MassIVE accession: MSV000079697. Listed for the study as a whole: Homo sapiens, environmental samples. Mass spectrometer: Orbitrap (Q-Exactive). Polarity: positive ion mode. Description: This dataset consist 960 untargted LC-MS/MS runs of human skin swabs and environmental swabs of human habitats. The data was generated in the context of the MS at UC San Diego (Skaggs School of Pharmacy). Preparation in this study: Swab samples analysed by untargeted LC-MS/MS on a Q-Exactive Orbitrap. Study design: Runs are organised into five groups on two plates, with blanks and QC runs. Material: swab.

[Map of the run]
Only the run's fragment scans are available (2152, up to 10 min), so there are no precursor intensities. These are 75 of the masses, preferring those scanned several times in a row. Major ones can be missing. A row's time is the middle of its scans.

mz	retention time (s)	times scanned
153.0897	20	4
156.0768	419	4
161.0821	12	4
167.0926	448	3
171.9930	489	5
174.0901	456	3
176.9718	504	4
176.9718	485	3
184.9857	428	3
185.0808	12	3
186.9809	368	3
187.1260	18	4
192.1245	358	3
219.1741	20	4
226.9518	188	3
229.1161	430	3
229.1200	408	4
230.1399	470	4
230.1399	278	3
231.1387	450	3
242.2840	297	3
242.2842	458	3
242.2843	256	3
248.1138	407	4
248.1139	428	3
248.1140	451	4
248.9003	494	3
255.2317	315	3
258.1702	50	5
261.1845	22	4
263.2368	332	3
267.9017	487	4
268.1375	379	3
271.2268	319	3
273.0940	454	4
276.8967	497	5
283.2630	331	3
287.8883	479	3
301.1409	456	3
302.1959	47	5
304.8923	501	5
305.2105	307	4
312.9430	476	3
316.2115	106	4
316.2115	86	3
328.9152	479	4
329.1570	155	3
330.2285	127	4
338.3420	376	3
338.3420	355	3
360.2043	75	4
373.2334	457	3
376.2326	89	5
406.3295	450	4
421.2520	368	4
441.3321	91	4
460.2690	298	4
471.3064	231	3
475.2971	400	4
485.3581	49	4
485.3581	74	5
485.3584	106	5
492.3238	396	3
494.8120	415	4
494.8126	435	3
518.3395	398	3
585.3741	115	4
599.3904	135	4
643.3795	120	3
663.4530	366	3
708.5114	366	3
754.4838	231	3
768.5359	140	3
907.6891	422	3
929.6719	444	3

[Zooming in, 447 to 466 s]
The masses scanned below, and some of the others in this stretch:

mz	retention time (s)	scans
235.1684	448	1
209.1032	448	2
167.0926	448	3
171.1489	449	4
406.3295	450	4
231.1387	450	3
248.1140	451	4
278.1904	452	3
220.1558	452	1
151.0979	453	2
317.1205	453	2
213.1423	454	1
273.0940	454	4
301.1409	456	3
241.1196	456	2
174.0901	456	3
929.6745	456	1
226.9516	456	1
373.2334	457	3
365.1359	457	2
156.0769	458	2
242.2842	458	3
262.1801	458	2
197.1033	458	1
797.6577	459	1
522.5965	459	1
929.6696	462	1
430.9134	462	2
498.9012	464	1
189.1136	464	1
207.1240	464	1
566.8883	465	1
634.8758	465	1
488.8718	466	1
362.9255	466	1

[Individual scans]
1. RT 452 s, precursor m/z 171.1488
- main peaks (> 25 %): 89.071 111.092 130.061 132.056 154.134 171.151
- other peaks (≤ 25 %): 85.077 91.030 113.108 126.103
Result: Fragments with one fitting formula: 126.103 C6H12N3+, 113.108 C6H13N2+, 111.092 C6H11N2+, 89.071 C3H9N2O+, 85.077 C4H9N2+. No confident formula. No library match.

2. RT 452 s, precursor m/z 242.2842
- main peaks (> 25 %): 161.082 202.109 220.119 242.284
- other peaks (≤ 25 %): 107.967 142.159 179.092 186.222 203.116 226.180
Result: Ion formula probably C16H36N+. Some main peaks are unassigned, so the spectrum may be mixed.

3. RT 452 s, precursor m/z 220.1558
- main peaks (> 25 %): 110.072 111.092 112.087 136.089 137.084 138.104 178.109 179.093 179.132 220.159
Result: Ion formula probably C11H18N5+.

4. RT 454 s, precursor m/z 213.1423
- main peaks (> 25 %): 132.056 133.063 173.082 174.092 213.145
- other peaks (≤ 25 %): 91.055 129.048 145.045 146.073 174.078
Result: No confident formula. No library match.

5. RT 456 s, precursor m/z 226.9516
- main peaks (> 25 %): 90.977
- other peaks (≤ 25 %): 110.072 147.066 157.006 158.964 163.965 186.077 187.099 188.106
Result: Likely salt cluster ion. Confidence 0.97.

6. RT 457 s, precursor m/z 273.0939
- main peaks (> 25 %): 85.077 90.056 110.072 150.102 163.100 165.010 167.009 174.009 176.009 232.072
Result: Fragments with one fitting formula: 150.102 C8H12N3+. No confident formula. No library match.

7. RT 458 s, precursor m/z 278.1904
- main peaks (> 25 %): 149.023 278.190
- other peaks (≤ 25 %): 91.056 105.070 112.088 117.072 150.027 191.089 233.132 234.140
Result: Ion formula C20H24N+; adduct and structure open. Some main peaks are unassigned, so the spectrum may be mixed.

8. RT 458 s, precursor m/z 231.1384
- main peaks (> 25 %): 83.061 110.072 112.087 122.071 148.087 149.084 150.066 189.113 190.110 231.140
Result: Fragments with one fitting formula: 112.087 C5H10N3+, 110.072 C5H8N3+, 83.061 C4H7N2+. Commonly read as 110.072 (histidine immonium), though other structures fit. No confident formula. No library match.

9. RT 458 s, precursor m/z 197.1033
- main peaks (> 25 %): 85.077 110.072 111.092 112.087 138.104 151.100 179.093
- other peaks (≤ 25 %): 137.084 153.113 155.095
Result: Ion C8H13N4O2+, likely [M+H]+ of C8H12N4O2; structure open. Confidence 0.83.
Peak assignments:
- m/z 85.077 C4H9N2+ (C4H4N2O2 lost)
- m/z 110.072 C5H8N3+ (C3H5NO2 lost)
- m/z 111.092 C6H11N2+ (C2H2N2O2 lost)
- m/z 112.087 C5H10N3+ (C3H3NO2 lost)
- m/z 153.113 C7H13N4+ (CO2 lost)
- m/z 179.093 C8H11N4O+ (H2O lost)
Possible structures for C8H12N4O2 [M+H]+ (probability):
- 9% 2-acetamido-3-(1H-imidazol-5-yl)propanamide, CC(=O)NC(Cc1cnc[nH]1)C(N)=O
- 6% N-acetyl-2-amino-3-(1H-imidazol-5-yl)propanamide, CC(=O)NC(=O)C(N)Cc1cnc[nH]1
- 3% CC(=N)NC(Cc1cnc[nH]1)C(=O)O (in silico)
- 82% none of these

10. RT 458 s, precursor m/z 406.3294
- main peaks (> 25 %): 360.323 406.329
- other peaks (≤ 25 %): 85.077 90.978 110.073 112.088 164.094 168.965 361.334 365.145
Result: Ion formula probably C23H45NNaO3+. A better scan would help confirm this.

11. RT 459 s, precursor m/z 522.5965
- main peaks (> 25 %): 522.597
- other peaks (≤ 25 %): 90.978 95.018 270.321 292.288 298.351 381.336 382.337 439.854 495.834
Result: Likely inorganic or metal-containing ion. A better scan would help confirm this. Confidence 0.57.

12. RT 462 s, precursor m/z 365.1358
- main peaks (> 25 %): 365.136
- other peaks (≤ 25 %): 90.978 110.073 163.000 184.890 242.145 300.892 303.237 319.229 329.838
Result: Ion formula probably C20H22NaO5+. A better scan would help confirm this.

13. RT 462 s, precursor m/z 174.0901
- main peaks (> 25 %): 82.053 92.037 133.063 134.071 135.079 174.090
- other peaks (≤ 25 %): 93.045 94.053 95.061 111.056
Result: Fragments with one fitting formula: 134.071 C7H8N3+. No confident formula. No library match.

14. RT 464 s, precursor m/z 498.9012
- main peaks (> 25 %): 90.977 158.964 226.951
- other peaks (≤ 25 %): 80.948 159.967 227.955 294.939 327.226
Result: Likely salt cluster ion. Confidence 0.96.

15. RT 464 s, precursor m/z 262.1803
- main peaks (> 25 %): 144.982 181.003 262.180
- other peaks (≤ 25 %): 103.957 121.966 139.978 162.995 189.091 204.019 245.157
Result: Ion formula probably C16H24NO2+. A better scan would help confirm this.

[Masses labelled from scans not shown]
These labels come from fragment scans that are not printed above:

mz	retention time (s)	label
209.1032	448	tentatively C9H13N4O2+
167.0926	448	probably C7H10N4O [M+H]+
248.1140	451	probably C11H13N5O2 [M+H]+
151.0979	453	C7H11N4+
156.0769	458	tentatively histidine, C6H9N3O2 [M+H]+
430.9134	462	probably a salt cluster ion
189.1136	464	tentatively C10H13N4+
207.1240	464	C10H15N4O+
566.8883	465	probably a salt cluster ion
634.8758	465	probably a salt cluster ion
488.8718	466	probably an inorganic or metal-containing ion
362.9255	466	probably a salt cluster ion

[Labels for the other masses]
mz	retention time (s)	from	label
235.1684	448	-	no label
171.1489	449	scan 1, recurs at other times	no label (perhaps background, or a peak's tail)
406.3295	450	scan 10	tentatively C23H45NNaO3+
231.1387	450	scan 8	no label
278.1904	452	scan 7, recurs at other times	probably C20H24N+ (the spectrum may be mixed) (perhaps background, or a peak's tail)
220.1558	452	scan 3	tentatively C11H18N5+
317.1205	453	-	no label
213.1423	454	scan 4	no label
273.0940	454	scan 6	no label
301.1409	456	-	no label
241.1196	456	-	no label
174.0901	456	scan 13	no label
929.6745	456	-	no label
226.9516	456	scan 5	probably a salt cluster ion
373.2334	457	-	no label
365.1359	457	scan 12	tentatively C20H22NaO5+
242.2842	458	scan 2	tentatively C16H36N+ (the spectrum may be mixed)
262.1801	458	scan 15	tentatively C16H24NO2+
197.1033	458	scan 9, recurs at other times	probably C8H12N4O2 [M+H]+ (perhaps background, or a peak's tail)
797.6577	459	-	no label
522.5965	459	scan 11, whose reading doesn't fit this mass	no label
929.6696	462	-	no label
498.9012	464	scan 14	probably a salt cluster ion